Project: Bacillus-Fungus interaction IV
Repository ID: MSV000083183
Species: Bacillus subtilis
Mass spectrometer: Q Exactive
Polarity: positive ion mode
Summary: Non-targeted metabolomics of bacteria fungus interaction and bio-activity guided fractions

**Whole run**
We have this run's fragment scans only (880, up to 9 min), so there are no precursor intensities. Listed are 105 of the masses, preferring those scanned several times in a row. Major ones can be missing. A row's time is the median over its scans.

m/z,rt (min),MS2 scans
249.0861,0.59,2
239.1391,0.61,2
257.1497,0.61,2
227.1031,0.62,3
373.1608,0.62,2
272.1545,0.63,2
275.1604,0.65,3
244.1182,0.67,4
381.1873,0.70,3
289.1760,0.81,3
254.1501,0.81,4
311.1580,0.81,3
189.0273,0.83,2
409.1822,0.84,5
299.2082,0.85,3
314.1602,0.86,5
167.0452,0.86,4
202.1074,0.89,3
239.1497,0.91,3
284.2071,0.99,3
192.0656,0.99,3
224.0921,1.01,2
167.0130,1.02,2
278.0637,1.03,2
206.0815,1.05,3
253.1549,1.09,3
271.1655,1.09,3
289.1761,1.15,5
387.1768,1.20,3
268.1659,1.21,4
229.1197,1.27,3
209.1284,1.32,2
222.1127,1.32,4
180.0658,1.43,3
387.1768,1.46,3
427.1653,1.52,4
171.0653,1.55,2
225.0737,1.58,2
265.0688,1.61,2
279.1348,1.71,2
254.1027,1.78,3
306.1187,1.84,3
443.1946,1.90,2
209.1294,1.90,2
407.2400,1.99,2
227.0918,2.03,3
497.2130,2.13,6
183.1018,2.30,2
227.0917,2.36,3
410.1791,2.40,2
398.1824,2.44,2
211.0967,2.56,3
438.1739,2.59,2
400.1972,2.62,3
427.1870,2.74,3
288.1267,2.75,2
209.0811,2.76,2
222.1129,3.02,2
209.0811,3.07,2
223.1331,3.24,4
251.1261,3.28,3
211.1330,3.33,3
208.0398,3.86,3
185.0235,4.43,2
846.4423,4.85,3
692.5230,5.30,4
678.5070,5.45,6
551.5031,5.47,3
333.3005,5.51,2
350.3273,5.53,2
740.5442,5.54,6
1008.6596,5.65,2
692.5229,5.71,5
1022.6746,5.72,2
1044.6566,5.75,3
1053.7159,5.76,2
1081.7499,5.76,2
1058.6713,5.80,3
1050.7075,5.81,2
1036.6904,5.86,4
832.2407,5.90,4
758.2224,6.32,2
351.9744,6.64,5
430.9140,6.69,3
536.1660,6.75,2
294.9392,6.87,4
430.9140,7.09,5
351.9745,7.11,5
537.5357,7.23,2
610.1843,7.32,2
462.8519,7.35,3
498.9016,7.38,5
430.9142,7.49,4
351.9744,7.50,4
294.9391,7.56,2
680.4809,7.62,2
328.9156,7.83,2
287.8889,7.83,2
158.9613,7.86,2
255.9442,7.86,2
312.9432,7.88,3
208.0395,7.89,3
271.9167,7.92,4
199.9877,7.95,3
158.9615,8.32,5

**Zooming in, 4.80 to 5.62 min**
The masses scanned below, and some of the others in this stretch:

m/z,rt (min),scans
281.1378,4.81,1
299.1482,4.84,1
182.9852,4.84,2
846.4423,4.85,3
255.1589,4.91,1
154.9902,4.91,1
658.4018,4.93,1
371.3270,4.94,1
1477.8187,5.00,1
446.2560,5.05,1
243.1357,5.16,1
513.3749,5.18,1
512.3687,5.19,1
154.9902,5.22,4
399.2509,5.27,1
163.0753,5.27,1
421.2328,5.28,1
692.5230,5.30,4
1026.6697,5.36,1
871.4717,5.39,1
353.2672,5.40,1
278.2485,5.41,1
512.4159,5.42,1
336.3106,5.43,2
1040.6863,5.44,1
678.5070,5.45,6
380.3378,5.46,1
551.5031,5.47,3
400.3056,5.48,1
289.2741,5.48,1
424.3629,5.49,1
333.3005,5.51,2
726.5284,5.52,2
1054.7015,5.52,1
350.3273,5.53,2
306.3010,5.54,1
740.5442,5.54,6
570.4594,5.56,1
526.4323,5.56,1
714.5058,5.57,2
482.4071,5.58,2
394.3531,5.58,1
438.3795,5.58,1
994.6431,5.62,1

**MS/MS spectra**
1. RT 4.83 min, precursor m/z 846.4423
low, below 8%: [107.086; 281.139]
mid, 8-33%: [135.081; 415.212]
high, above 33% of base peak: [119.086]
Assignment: Low-mass fragments fit 135.081 C9H11O+, 119.086 C9H11+. Formula: undetermined. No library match.

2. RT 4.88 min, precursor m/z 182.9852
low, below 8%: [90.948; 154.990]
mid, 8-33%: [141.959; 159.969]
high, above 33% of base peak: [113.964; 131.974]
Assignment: Reads as inorganic or metal-containing ion. Estimated probability 0.80.

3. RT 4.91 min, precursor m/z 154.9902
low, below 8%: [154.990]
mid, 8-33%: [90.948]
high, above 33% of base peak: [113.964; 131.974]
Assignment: Reads as inorganic or metal-containing ion. Estimated probability 0.80.

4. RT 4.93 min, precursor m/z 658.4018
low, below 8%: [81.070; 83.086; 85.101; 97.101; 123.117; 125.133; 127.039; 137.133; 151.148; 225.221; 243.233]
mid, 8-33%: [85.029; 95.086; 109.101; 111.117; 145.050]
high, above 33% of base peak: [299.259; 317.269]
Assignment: Best ion formula, uncertain: C30H60NO14+.
Assigned peaks:
- 317.269 = C18H37O4+
- 299.259 = C18H35O3+
- 243.233 = C15H31O2+
- 225.221 = C15H29O+
- 151.148 = C11H19+
- 145.050 = C6H9O4+
- 137.133 = C10H17+
- 127.039 = C6H7O3+
- 125.133 = C9H17+
- 123.117 = C9H15+
- 111.117 = C8H15+
- 109.101 = C8H13+
- 97.101 = C7H13+
- 95.086 = C7H11+
- 85.101 = C6H13+
- 85.029 = C4H5O2+
- 83.086 = C6H11+
- 81.070 = C6H9+

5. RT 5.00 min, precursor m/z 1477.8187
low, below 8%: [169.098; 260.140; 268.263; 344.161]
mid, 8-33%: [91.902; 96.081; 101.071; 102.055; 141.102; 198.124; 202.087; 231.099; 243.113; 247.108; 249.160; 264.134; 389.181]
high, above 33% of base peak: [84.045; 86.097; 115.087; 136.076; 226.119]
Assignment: Likely formula C73H112N12O20 ([M+H]+, ion C73H113N12O20+). Estimated probability 0.97. Class: Peptidomimetics.
Assigned peaks:
- 268.263 = C17H34NO+
- 264.134 = C13H18N3O3+
- 260.140 = C14H18N3O2+
- 249.160 = C14H21N2O2+
- 247.108 = C13H15N2O3+
- 243.113 = C14H15N2O2+
- 226.119 = C10H16N3O3+
- 202.087 = C12H12NO2+
- 198.124 = C9H16N3O2+
- 169.098 = C8H13N2O2+
- 141.102 = C7H13N2O+
- 136.076 = C8H10NO+
- 115.087 = C5H11N2O+
- 102.055 = C4H8NO2+
- 101.071 = C4H9N2O+
- 96.081 = C6H10N+
- 86.097 = C5H12N+
- 84.045 = C4H6NO+

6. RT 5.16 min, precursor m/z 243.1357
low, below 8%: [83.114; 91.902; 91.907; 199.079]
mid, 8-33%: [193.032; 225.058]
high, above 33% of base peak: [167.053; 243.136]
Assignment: Composition C14H20NaO2+; not identified further. Another ion of the same compound would help confirm this.

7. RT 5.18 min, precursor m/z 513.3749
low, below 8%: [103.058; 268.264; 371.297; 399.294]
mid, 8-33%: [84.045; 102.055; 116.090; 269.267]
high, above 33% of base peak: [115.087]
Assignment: Best ion formula, uncertain: C27H50N3O6+. The selected precursor is its M+1 isotope peak. Estimated probability 0.74.

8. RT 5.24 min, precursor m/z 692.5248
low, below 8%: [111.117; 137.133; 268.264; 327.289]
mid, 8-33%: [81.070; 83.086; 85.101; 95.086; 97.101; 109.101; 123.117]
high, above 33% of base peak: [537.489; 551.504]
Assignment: Lipid: PE 32:0 (C37H74NO8P, [M+H]+).
Assigned peaks:
- 551.504 = C35H67O4+ (C2H8NO4P lost)
- 537.489 = C34H65O4+ (C3H10NO4P lost)
- 327.289 = C20H39O3+
- 268.264 = C17H34NO+
- 137.133 = C10H17+
- 123.117 = C9H15+
- 111.117 = C8H15+
- 109.101 = C8H13+
- 97.101 = C7H13+
- 95.086 = C7H11+
- 85.101 = C6H13+
- 83.086 = C6H11+
- 81.070 = C6H9+

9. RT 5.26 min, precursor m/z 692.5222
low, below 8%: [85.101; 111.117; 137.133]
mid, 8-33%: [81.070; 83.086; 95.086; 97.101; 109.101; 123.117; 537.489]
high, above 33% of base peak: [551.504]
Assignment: Level 3: PE 32:0 | C37H74NO8P | [M+H]+.
Assigned peaks:
- 551.504 = C35H67O4+ (C2H8NO4P lost)
- 537.489 = C34H65O4+ (C3H10NO4P lost)
- 137.133 = C10H17+
- 123.117 = C9H15+
- 111.117 = C8H15+
- 109.101 = C8H13+
- 97.101 = C7H13+
- 95.086 = C7H11+
- 85.101 = C6H13+
- 83.086 = C6H11+
- 81.070 = C6H9+

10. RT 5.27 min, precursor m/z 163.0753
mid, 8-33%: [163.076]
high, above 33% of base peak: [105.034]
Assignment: Likely formula C10H10O2 ([M+H]+, ion C10H11O2+). Estimated probability 0.89.
Structure candidates for C10H10O2 [M+H]+, most likely first:
- Allyl benzoate, C=CCOC(=O)c1ccccc1 (0.38)
- Benzoylacetone, CC(=O)CC(=O)c1ccccc1 (0.19)
- 1-(7-methoxycyclohepta-1,3,4,6-tetraen-1-yl)ethanone, COC1=CC=C=CC=C1C(C)=O (0.12)
- not listed (0.31)
Assigned peaks:
- 163.076 = C10H11O2+ (precursor)
- 105.034 = C7H5O+ (C3H6O lost)

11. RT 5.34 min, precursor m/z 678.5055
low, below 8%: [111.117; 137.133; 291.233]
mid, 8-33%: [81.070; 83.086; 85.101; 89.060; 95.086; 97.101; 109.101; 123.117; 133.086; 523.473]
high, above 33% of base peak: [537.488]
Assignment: phosphatidylethanolamine; PE 31:0; C36H72NO8P; [M+H]+. Sum composition; the individual chains are not resolved.
Assigned peaks:
- 537.488 = C34H65O4+ (C2H8NO4P lost)
- 523.473 = C33H63O4+ (C3H10NO4P lost)
- 291.233 = C19H31O2+
- 137.133 = C10H17+
- 123.117 = C9H15+
- 111.117 = C8H15+
- 109.101 = C8H13+
- 97.101 = C7H13+
- 95.086 = C7H11+
- 85.101 = C6H13+
- 83.086 = C6H11+
- 81.070 = C6H9+

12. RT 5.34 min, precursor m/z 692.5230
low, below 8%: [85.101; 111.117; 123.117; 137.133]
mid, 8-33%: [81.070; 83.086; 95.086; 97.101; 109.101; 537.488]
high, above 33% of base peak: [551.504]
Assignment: Level 3: PE 32:0 | C37H74NO8P | [M+H]+.
Assigned peaks:
- 551.504 = C35H67O4+ (C2H8NO4P lost)
- 537.488 = C34H65O4+ (C3H10NO4P lost)
- 137.133 = C10H17+
- 123.117 = C9H15+
- 111.117 = C8H15+
- 109.101 = C8H13+
- 97.101 = C7H13+
- 95.086 = C7H11+
- 85.101 = C6H13+
- 83.086 = C6H11+
- 81.070 = C6H9+

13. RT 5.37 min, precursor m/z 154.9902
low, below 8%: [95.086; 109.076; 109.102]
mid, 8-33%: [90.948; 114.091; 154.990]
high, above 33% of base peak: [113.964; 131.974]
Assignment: Probably not a sample metabolite as such: iron adduct ion, FeC4H7N2O+. Estimated probability 0.92.

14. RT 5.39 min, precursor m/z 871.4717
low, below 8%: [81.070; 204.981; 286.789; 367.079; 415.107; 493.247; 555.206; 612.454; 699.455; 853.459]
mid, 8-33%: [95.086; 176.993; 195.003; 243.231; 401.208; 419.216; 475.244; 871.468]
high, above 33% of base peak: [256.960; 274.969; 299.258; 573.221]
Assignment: Low-mass fragments fit 95.086 C7H11+, 81.070 C6H9+. Formula: undetermined. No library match.

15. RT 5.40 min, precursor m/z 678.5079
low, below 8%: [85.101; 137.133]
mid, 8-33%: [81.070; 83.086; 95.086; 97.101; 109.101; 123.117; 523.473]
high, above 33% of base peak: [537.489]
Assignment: PE 31:0, C36H72NO8P, [M+H]+; phosphatidylethanolamine by its class-specific fragments. Only the total of carbons and double bonds is known.
Assigned peaks:
- 537.489 = C34H65O4+ (C2H8NO4P lost)
- 523.473 = C33H63O4+ (C3H10NO4P lost)
- 137.133 = C10H17+
- 123.117 = C9H15+
- 109.101 = C8H13+
- 97.101 = C7H13+
- 95.086 = C7H11+
- 85.101 = C6H13+
- 83.086 = C6H11+
- 81.070 = C6H9+

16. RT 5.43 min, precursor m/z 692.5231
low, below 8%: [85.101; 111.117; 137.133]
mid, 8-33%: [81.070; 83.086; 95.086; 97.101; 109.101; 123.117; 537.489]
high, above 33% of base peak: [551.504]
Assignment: Level 3: PE 32:0 | C37H74NO8P | [M+H]+. Sum composition; the individual chains are not resolved.
Assigned peaks:
- 551.504 = C35H67O4+ (C2H8NO4P lost)
- 537.489 = C34H65O4+ (C3H10NO4P lost)
- 137.133 = C10H17+
- 123.117 = C9H15+
- 111.117 = C8H15+
- 109.101 = C8H13+
- 97.101 = C7H13+
- 95.086 = C7H11+
- 85.101 = C6H13+
- 83.086 = C6H11+
- 81.070 = C6H9+

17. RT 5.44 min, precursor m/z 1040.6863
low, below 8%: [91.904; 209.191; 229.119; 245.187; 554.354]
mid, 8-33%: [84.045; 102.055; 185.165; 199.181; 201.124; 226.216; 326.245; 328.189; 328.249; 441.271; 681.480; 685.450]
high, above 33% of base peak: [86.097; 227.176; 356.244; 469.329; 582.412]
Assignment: Likely formula C52H93N7O14 ([M+H]+, ion C52H94N7O14+). Estimated probability 0.90. Class: Carboxylic acids and derivatives.
Structure candidates for C52H93N7O14 [M+H]+, most likely first:
- CC(C)CCCCCCCCC(O)CC(=O)NC(CCC(=O)O)C(=O)NC(CC(C)C)C(=O)NC(CC(C)C)C(=O)NC(C(=O)NC(CC(=O)O)C(=O)NC(CC(C)C)C(=O)NC(CC(C)C)C(=O)O)C(C)C (0.14)
- Gageostatin A, CCC(C)CCCCCCCC(O)CC(=O)NC(CCC(=O)O)C(=O)NC(CC(C)C)C(=O)NC(CC(C)C)C(=O)NC(C(=O)NC(CC(=O)O)C(=O)NC(CC(C)C)C(=O)NC(CC(C)C)C(=O)O)C(C)C (0.08)
- CCCCCCCCCCCC(O)CC(=O)NC(CCC(=O)O)C(=O)NC(CC(C)C)C(=O)NC(CC(C)C)C(=O)NC(C(=O)NC(CC(=O)O)C(=O)NC(CC(C)C)C(=O)NC(CC(C)C)C(=O)O)C(C)C (0.07)
- not listed (0.71)
Assigned peaks:
- 328.189 = C16H22N7O+
- 326.245 = C17H32N3O3+
- 245.187 = C12H25N2O3+
- 229.119 = C10H17N2O4+
- 227.176 = C12H23N2O2+
- 226.216 = C14H28NO+
- 209.191 = C14H25O+
- 201.124 = C9H17N2O3+
- 199.181 = C11H23N2O+
- 185.165 = C10H21N2O+
- 102.055 = C4H8NO2+
- 86.097 = C5H12N+
- 84.045 = C4H6NO+

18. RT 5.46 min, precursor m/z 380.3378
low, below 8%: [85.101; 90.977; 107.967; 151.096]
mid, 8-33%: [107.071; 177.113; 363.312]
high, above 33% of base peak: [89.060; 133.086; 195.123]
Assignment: Tentatively 3,6,9,12-Tetraoxatetracosan-1-ol, CCCCCCCCCCCCOCCOCCOCCOCCO or a related isomer (C20H42O5, [M+NH4]+). Estimated probability 0.69. Class: Organooxygen compounds.
Assigned peaks:
- 363.312 = C20H43O5+ (NH3 lost)
- 195.123 = C8H19O5+ (C12H27N lost)
- 151.096 = C6H15O4+
- 107.071 = C4H11O3+
- 85.101 = C6H13+

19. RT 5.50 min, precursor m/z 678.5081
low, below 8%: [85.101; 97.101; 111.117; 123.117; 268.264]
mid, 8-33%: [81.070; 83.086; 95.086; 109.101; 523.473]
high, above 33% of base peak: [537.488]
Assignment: PE 31:0, C36H72NO8P, [M+H]+; phosphatidylethanolamine by its class-specific fragments. Sum composition; the individual chains are not resolved.
Assigned peaks:
- 537.488 = C34H65O4+ (C2H8NO4P lost)
- 523.473 = C33H63O4+ (C3H10NO4P lost)
- 268.264 = C17H34NO+
- 123.117 = C9H15+
- 111.117 = C8H15+
- 109.101 = C8H13+
- 97.101 = C7H13+
- 95.086 = C7H11+
- 85.101 = C6H13+
- 83.086 = C6H11+
- 81.070 = C6H9+

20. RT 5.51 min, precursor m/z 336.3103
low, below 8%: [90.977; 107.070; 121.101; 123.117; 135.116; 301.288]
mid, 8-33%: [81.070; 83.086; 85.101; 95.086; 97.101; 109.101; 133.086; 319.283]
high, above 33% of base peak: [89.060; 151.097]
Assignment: Tentatively Triethylene Glycol Monododecyl Ether, CCCCCCCCCCCCOCCOCCOCCO or a related isomer (C18H38O4, [M+NH4]+). Estimated probability 0.69. Class: Organooxygen compounds.
Assigned peaks:
- 151.097 = C6H15O4+ (C12H27N lost)
- 135.116 = C10H15+
- 123.117 = C9H15+
- 121.101 = C9H13+
- 109.101 = C8H13+
- 107.070 = C4H11O3+
- 97.101 = C7H13+
- 95.086 = C7H11+
- 85.101 = C6H13+
- 83.086 = C6H11+
- 81.070 = C6H9+

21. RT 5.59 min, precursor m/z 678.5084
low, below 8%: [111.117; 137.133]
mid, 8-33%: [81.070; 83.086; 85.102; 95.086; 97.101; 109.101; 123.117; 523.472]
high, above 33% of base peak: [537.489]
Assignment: [M+H]+ of PE 31:0, C36H72NO8P (rule-based lipid annotation). Only the total of carbons and double bonds is known.
Assigned peaks:
- 537.489 = C34H65O4+ (C2H8NO4P lost)
- 523.472 = C33H63O4+ (C3H10NO4P lost)
- 137.133 = C10H17+
- 123.117 = C9H15+
- 111.117 = C8H15+
- 109.101 = C8H13+
- 97.101 = C7H13+
- 95.086 = C7H11+
- 85.102 = C6H13+
- 83.086 = C6H11+
- 81.070 = C6H9+

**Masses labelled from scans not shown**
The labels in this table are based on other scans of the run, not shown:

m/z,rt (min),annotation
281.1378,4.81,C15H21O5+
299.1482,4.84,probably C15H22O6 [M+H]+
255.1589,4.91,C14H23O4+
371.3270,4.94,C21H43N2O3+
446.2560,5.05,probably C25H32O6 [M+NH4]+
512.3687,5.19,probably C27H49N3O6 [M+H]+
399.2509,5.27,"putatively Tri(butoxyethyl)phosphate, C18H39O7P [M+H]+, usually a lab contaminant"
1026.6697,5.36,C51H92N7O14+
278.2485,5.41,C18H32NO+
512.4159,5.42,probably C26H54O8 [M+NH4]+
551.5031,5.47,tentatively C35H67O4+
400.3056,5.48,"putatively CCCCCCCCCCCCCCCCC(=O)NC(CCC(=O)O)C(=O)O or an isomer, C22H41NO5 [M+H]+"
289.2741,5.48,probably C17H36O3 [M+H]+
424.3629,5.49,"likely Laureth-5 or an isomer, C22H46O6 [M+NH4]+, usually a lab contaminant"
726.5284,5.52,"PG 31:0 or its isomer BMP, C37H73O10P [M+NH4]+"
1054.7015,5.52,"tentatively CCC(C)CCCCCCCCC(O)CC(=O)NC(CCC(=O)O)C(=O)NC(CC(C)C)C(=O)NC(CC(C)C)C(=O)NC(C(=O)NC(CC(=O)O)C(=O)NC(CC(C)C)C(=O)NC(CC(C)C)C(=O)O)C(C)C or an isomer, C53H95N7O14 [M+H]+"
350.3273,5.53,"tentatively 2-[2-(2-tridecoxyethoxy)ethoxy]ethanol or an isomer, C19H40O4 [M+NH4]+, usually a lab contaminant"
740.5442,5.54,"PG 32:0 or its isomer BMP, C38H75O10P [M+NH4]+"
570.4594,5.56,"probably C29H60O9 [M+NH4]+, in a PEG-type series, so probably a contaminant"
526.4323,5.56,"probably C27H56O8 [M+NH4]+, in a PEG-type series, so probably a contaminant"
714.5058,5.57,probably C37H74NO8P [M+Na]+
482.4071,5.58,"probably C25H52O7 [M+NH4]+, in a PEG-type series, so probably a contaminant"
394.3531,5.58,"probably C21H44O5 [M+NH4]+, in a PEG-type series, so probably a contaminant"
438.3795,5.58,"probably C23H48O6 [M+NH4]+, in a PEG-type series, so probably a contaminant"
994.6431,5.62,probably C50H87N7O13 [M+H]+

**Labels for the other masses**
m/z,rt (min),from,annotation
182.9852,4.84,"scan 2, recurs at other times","probably an inorganic or metal-containing ion (perhaps background, or a peak's tail)"
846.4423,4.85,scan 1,unknown
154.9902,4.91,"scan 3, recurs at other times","probably an inorganic or metal-containing ion (perhaps background, or a peak's tail)"
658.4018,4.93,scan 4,tentatively C30H60NO14+
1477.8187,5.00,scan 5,probably C73H112N12O20 [M+H]+
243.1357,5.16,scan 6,probably C14H20NaO2+
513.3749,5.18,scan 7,perhaps an isotope peak of C27H50N3O6+
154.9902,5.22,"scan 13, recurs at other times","probably an iron adduct ion (perhaps background, or a peak's tail)"
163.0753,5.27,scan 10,probably C10H10O2 [M+H]+
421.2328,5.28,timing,"probably [M+Na]+ of the molecule that gives 399.2509 (putatively Tri(butoxyethyl)phosphate), usually a lab contaminant"
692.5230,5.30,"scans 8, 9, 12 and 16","PE 32:0, C37H74NO8P [M+H]+"
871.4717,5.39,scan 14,unknown
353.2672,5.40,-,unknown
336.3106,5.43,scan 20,"tentatively Triethylene Glycol Monododecyl Ether or an isomer, C18H38O4 [M+NH4]+, usually a lab contaminant"
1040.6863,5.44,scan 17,probably C52H93N7O14 [M+H]+
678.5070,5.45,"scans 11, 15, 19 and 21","PE 31:0, C36H72NO8P [M+H]+"
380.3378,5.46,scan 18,"tentatively 3,6,9,12-Tetraoxatetracosan-1-ol or an isomer, C20H42O5 [M+NH4]+, usually a lab contaminant"
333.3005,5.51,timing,"probably [M+H]+ of the molecule that gives 350.3273 (tentatively 2-[2-(2-tridecoxyethoxy)ethoxy]ethanol or an isomer), usually a lab contaminant"
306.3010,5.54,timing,probably [M+NH4]+ of the molecule that gives 289.2741 (C17H36O3)

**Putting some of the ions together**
- At 5.27 min, 2 masses probably come from one molecule, putatively Tri(butoxyethyl)phosphate (C18H39O7P), usually a lab contaminant: 399.2509 [M+H]+ and 421.2328 [M+Na]+.
- At 5.48 min, 2 masses probably come from one molecule, C17H36O3: 289.2741 [M+H]+ and 306.3010 [M+NH4]+.
- At 5.53 min, 2 masses probably come from one molecule, tentatively 2-[2-(2-tridecoxyethoxy)ethoxy]ethanol or an isomer (C19H40O4), usually a lab contaminant: 350.3273 [M+NH4]+ and 333.3005 [M+H]+.